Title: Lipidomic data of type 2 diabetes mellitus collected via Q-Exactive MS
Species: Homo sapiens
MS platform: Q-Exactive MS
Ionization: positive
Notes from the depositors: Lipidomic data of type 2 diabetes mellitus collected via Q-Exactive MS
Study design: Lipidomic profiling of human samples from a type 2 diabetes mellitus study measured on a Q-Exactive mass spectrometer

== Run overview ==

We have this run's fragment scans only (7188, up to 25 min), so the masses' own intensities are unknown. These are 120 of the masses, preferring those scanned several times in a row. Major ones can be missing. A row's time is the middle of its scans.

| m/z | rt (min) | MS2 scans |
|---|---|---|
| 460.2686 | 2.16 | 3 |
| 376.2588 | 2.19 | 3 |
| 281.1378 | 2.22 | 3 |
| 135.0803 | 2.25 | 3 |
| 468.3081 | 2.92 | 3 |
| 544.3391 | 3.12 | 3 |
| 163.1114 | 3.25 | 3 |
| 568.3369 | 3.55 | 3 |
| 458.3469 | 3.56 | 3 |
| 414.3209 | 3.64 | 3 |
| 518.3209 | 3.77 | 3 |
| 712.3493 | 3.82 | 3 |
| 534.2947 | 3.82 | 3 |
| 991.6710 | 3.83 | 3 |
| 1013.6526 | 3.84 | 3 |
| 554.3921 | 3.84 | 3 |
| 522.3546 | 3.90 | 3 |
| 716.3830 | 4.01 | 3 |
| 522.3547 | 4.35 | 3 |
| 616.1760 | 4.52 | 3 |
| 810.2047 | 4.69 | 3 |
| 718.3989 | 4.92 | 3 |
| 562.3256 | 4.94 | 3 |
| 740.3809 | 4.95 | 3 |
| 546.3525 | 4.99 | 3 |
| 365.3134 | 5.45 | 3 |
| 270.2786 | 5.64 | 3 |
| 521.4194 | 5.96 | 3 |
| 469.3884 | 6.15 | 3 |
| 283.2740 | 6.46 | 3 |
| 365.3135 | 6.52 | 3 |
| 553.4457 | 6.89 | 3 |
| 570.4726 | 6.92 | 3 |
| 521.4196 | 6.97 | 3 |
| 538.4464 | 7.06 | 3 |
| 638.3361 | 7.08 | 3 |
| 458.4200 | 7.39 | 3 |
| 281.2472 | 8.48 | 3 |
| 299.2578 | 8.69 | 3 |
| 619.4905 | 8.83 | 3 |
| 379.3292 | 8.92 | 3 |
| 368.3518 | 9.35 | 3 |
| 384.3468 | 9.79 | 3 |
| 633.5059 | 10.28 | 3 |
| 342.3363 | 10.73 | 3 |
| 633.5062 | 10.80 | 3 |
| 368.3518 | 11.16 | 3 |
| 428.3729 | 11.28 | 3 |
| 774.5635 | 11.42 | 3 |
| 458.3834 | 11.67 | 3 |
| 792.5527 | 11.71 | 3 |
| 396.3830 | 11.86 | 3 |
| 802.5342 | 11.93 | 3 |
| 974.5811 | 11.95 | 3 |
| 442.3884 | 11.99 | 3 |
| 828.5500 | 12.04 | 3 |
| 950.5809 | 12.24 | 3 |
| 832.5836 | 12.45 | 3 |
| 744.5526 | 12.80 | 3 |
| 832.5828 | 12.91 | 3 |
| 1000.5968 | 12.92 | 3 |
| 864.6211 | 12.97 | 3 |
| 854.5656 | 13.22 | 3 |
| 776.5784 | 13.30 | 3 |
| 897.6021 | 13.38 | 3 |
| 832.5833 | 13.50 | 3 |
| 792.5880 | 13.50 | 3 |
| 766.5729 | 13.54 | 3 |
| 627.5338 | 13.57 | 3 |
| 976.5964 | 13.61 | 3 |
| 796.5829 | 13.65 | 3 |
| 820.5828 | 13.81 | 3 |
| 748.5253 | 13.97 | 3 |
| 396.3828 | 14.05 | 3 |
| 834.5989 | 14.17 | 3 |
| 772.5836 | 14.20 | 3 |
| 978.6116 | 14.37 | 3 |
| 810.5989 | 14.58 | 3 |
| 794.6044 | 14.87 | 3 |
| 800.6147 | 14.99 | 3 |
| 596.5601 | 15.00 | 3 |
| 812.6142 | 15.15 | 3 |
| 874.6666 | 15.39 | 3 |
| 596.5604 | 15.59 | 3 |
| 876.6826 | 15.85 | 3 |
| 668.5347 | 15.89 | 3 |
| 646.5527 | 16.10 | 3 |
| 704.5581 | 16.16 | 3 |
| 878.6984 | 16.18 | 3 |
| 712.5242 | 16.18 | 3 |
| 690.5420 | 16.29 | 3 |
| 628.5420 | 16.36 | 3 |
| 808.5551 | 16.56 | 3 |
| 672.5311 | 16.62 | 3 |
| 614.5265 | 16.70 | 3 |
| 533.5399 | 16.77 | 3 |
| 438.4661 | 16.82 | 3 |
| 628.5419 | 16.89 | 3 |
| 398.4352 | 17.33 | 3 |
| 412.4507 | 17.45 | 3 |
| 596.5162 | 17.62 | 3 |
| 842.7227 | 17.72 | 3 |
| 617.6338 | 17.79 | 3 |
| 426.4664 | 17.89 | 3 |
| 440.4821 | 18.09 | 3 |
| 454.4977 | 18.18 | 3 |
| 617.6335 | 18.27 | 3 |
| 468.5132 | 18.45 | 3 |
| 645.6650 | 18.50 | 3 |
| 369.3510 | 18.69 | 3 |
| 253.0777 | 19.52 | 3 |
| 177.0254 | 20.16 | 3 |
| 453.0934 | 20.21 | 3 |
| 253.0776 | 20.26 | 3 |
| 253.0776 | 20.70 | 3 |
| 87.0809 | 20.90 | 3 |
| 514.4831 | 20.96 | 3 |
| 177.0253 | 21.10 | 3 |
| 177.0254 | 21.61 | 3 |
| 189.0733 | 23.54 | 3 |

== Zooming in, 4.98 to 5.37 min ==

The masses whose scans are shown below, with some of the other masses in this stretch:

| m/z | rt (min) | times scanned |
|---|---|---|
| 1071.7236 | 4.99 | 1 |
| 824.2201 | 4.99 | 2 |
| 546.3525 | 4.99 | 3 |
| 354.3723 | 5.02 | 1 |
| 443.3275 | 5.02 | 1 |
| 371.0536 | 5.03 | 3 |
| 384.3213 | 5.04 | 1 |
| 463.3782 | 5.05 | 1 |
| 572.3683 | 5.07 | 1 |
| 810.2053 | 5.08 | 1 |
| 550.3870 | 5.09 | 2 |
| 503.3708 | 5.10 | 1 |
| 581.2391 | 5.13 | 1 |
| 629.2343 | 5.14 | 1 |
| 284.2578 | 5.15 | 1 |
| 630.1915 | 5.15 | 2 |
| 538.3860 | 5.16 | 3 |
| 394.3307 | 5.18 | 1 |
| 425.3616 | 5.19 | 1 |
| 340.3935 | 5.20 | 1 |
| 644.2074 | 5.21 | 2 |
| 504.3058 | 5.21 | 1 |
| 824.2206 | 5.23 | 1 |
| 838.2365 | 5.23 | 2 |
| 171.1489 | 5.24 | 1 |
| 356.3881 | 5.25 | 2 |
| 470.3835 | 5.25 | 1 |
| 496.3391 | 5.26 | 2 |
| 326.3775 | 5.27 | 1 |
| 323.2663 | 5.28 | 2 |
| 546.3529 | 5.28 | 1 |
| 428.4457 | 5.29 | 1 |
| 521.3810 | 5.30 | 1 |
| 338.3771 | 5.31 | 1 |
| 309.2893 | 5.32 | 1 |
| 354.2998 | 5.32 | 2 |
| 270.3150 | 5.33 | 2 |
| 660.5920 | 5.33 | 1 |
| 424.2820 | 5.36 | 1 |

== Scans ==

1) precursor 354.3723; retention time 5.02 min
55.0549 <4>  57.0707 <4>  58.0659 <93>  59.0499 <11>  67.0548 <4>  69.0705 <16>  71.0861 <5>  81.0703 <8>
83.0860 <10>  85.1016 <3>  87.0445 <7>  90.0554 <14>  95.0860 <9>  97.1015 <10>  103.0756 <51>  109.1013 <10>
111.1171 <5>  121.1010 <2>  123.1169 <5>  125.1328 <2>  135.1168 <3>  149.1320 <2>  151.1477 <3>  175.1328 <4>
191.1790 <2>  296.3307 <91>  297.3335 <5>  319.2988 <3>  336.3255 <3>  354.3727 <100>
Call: Best ion formula, uncertain: C23H48NO+. This scan alone may not settle the call.

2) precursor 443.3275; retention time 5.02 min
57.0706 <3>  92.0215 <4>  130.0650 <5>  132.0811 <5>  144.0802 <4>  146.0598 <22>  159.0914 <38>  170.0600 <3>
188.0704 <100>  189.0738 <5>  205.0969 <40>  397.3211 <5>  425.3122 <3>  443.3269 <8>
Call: [M+H]+ of C27H42N2O3; a weak lead is C16:0 N-Acyl Tryptophan, CCCCCCCCCCCCCCCC(=O)NC(Cc1c[nH]c2ccccc12)C(=O)O or something close to it. Likely class: Carboxylic acids and derivatives.
Fragment ions: m/z 130.0650 C9H8N+; m/z 132.0811 C9H10N+; m/z 144.0802 C10H10N+; m/z 146.0598 C9H8NO+; m/z 159.0914 C10H11N2+; m/z 188.0704 C11H10NO2+; m/z 205.0969 C11H13N2O2+; m/z 397.3211 C26H41N2O+ (loss of CH2O2); m/z 443.3269 C27H43N2O3+ (precursor)

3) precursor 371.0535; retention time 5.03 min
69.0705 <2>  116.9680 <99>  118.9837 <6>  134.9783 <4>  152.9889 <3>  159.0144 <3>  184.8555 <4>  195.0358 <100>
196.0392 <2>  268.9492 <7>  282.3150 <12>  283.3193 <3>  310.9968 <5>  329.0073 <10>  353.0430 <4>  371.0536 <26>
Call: Reads as metal adduct ion.

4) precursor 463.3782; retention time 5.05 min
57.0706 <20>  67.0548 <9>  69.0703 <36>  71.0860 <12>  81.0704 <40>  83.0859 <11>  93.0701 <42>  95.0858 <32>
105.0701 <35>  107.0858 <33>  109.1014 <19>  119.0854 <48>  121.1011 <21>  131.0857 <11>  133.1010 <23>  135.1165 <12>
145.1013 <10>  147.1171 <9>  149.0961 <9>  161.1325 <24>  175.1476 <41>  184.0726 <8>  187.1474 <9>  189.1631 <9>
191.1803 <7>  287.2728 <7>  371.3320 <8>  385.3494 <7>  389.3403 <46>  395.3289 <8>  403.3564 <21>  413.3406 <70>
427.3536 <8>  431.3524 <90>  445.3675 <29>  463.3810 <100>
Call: Likely formula C29H50O4 ([M+H]+, ion C29H51O4+).
Fragment ions: m/z 57.0706 C4H9+; m/z 67.0548 C5H7+; m/z 69.0703 C5H9+; m/z 71.0860 C5H11+; m/z 81.0704 C6H9+; m/z 83.0859 C6H11+; m/z 93.0701 C7H9+; m/z 95.0858 C7H11+; m/z 105.0701 C8H9+; m/z 107.0858 C8H11+; m/z 109.1014 C8H13+; m/z 119.0854 C9H11+; m/z 121.1011 C9H13+; m/z 131.0857 C10H11+; m/z 133.1010 C10H13+; m/z 135.1165 C10H15+; m/z 145.1013 C11H13+; m/z 147.1171 C11H15+; m/z 149.0961 C10H13O+; m/z 161.1325 C12H17+; m/z 175.1476 C13H19+; m/z 191.1803 C14H23+; m/z 371.3320 C26H43O+ (loss of C3H8O3); m/z 431.3524 C28H47O3+ (loss of CH4O); m/z 445.3675 C29H49O3+ (loss of H2O); m/z 463.3810 C29H51O4+ (precursor)

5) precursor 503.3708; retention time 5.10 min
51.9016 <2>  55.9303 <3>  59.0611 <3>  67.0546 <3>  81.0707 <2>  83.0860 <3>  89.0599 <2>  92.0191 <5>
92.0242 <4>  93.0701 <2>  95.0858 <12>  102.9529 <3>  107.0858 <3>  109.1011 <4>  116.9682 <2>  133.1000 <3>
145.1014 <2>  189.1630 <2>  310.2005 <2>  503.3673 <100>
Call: Fragments with one fitting formula: 145.1014 C11H13+, 109.1011 C8H13+, 107.0858 C8H11+, 95.0858 C7H11+, 93.0701 C7H9+, 92.0242 C4H2N3+, 89.0599 C4H9O2+, 83.0860 C6H11+, 67.0546 C5H7+. Formula: undetermined. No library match.

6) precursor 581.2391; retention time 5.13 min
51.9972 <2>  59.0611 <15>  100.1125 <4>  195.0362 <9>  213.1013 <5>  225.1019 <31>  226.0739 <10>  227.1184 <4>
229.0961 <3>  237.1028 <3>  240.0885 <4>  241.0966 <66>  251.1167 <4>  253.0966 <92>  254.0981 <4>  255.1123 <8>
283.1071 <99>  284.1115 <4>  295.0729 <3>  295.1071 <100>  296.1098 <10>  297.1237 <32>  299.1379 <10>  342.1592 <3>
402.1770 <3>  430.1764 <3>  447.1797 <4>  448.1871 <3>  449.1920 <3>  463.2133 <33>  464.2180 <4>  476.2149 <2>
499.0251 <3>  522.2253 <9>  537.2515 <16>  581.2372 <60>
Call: Best ion formula, uncertain: C33H33N4O6+.

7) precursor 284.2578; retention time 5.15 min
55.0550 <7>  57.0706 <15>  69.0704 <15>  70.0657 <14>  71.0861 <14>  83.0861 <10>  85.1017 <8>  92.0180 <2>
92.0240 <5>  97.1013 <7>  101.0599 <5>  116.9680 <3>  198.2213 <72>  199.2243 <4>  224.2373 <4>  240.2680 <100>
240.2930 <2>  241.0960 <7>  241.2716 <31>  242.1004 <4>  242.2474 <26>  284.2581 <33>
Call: The ion is C17H34NO2+.
Fragment ions: m/z 55.0550 C4H7+; m/z 57.0706 C4H9+; m/z 69.0704 C5H9+; m/z 70.0657 C4H8N+; m/z 71.0861 C5H11+; m/z 83.0861 C6H11+; m/z 85.1017 C6H13+ (loss of C11H21NO2); m/z 97.1013 C7H13+ (loss of C10H21NO2); m/z 101.0599 C5H9O2+ (loss of C12H25N); m/z 198.2213 C13H28N+ (loss of C4H6O2); m/z 242.2474 C15H32NO+ (loss of C2H2O); m/z 284.2581 C17H34NO2+ (precursor)

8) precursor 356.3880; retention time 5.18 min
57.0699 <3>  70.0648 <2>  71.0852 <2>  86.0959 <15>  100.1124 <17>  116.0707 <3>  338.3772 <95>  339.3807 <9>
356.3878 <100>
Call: Likely formula C23H49NO ([M+H]+, ion C23H50NO+).

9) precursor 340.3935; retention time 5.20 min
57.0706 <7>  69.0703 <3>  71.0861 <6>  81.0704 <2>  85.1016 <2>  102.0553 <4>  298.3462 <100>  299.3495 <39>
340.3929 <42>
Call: The ion is C23H50N+.

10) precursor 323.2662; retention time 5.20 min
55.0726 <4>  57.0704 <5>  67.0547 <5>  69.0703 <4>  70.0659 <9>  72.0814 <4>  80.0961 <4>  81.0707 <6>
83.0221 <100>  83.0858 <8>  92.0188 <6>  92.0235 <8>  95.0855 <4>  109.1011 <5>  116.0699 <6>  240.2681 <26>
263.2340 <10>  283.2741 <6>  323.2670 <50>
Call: Fragments with one fitting formula: 109.1011 C8H13+, 83.0858 C6H11+. Formula: undetermined. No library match.

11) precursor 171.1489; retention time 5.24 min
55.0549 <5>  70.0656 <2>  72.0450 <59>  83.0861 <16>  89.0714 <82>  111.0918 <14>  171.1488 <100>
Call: Likely formula C9H18N2O ([M+H]+, ion C9H19N2O+).
Possible structures for C9H18N2O [M+H]+ (probability): 3-Cyclohexyl-1,1-dimethylurea, CN(C)C(=O)NC1CCCCC1, p=0.28; other, p=0.72
Fragment ions: m/z 55.0549 C4H7+ (loss of C5H12N2O); m/z 72.0450 C3H6NO+ (loss of C6H13N); m/z 83.0861 C6H11+ (loss of C3H8N2O); m/z 89.0714 C3H9N2O+ (loss of C6H10); m/z 111.0918 C6H11N2+ (loss of C3H8O); m/z 171.1488 C9H19N2O+ (precursor)

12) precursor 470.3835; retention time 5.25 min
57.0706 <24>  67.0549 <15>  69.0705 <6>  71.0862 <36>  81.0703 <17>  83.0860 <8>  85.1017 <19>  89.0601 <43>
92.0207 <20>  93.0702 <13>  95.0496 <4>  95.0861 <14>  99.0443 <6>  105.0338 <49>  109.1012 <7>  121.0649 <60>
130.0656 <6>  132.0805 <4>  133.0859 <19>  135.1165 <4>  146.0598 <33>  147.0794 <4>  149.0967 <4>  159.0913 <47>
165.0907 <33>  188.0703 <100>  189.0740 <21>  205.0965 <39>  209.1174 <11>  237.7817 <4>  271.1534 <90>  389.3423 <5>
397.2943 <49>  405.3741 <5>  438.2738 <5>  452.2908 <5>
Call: The ion is C27H52NO5+. This scan alone may not settle the call.
Fragment ions: m/z 57.0706 C4H9+; m/z 67.0549 C5H7+; m/z 69.0705 C5H9+; m/z 71.0862 C5H11+; m/z 81.0703 C6H9+; m/z 83.0860 C6H11+; m/z 85.1017 C6H13+; m/z 93.0702 C7H9+; m/z 95.0496 C6H7O+; m/z 95.0861 C7H11+; m/z 99.0443 C5H7O2+; m/z 105.0338 C7H5O+; m/z 109.1012 C8H13+; m/z 121.0649 C8H9O+; m/z 165.0907 C10H13O2+; m/z 209.1174 C12H17O3+; m/z 389.3423 C26H45O2+

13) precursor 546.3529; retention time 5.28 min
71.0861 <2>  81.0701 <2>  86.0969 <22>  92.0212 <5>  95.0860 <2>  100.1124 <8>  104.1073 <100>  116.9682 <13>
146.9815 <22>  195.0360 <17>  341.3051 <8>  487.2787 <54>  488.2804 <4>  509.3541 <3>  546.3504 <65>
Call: LPC 18:0, C26H54NO7P, [M+Na]+ (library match). Class: lysophosphatidylcholine.
Fragment ions: m/z 81.0701 C6H9+; m/z 86.0969 C5H12N+; m/z 95.0860 C7H11+; m/z 104.1073 C5H14NO+; m/z 146.9815 C2H5NaO4P+; m/z 341.3051 C21H41O3+; m/z 546.3504 C26H54NNaO7P+ (precursor)

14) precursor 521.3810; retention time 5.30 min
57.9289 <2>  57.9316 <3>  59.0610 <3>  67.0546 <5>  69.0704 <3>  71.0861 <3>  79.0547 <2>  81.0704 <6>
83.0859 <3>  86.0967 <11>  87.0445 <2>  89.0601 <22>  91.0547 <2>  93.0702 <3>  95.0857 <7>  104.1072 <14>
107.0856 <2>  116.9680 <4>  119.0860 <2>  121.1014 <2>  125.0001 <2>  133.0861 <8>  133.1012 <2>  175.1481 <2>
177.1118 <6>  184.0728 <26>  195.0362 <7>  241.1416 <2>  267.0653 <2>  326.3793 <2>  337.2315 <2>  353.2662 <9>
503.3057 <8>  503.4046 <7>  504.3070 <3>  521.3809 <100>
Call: Fragments with one fitting formula: 133.1012 C10H13+, 133.0861 C6H13O3+, 121.1014 C9H13+, 119.0860 C9H11+, 107.0856 C8H11+, 104.1072 C5H14NO+, 95.0857 C7H11+, 93.0702 C7H9+, 91.0547 C7H7+, 89.0601 C4H9O2+, 87.0445 C4H7O2+, 86.0967 C5H12N+, 83.0859 C6H11+, 81.0704 C6H9+, 79.0547 C6H7+, 71.0861 C5H11+, 69.0704 C5H9+, 67.0546 C5H7+, 59.0610 C2H7N2+. Formula: undetermined. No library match.

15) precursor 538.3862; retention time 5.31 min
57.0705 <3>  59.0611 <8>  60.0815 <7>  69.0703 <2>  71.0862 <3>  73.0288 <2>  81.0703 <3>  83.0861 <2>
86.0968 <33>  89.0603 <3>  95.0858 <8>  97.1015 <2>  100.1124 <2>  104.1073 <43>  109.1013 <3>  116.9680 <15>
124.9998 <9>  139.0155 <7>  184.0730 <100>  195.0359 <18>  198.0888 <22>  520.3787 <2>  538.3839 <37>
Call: [M+H]+ of LPC 19:0, C27H56NO7P (rule-based lipid annotation).
Fragment ions: m/z 60.0815 C3H10N+; m/z 86.0968 C5H12N+; m/z 95.0858 C7H11+; m/z 104.1073 C5H14NO+; m/z 124.9998 C2H6O4P+; m/z 139.0155 C3H8O4P+; m/z 184.0730 C5H15NO4P+; m/z 198.0888 C6H17NO4P+; m/z 538.3839 C27H57NO7P+ (precursor)

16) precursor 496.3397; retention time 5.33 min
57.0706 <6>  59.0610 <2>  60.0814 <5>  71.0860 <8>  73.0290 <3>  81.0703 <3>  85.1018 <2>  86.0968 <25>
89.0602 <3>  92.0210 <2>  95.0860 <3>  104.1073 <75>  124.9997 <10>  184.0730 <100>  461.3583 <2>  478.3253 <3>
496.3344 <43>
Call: [M+H]+ of LPC 16:0, C24H50NO7P (rule-based lipid annotation). The spectrum gives chain length, not branching or attachment site.
Fragment ions: m/z 57.0706 C4H9+; m/z 60.0814 C3H10N+; m/z 71.0860 C5H11+; m/z 86.0968 C5H12N+; m/z 104.1073 C5H14NO+; m/z 124.9997 C2H6O4P+; m/z 184.0730 C5H15NO4P+

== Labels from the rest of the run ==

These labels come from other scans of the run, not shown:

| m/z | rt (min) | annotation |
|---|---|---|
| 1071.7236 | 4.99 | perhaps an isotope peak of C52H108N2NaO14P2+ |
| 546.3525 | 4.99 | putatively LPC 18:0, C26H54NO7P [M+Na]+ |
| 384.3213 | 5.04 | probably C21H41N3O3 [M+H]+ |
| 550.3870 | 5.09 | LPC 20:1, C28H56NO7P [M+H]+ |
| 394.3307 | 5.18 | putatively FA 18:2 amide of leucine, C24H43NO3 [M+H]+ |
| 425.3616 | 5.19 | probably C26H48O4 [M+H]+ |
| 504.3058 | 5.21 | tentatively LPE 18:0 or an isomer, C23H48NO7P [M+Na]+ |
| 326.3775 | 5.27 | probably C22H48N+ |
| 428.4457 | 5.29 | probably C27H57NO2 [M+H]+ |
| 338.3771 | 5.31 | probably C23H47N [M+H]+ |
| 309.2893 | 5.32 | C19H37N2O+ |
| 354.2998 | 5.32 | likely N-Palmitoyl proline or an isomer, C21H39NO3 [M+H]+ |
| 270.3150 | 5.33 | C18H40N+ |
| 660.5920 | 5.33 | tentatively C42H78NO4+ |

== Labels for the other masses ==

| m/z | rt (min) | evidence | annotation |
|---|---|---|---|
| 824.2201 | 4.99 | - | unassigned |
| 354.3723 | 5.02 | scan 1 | tentatively C23H48NO+ |
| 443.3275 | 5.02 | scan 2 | tentatively C16:0 N-Acyl Tryptophan or an isomer, C27H42N2O3 [M+H]+ |
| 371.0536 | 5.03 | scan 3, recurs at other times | probably a metal adduct ion (perhaps background, or a peak's tail) |
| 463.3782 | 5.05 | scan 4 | probably C29H50O4 [M+H]+ |
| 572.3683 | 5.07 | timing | probably [M+Na]+ of the molecule that gives 550.3870 (LPC 20:1) |
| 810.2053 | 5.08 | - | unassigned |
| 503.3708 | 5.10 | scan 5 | unassigned |
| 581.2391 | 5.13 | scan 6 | tentatively C33H33N4O6+ |
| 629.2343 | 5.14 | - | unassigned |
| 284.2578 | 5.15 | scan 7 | C17H34NO2+ |
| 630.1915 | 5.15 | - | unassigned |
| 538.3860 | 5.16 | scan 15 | LPC 19:0, C27H56NO7P [M+H]+ |
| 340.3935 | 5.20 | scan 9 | probably C23H50N+ |
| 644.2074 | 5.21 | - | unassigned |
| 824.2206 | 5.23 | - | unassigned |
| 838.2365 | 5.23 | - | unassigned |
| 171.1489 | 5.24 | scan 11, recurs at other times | probably C9H18N2O [M+H]+ (perhaps background, or a peak's tail) |
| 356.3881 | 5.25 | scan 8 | probably C23H49NO [M+H]+ |
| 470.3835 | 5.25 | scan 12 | probably C27H52NO5+ |
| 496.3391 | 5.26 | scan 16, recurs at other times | LPC 16:0, C24H50NO7P [M+H]+ (perhaps background, or a peak's tail) |
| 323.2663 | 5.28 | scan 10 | unassigned |
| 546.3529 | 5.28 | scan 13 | putatively LPC 18:0, C26H54NO7P [M+Na]+ |
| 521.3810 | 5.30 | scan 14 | unassigned |
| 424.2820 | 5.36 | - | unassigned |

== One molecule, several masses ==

- At 5.09 min, 2 masses probably come from one molecule, LPC 20:1 (C28H56NO7P): 550.3870 [M+H]+ and 572.3683 [M+Na]+.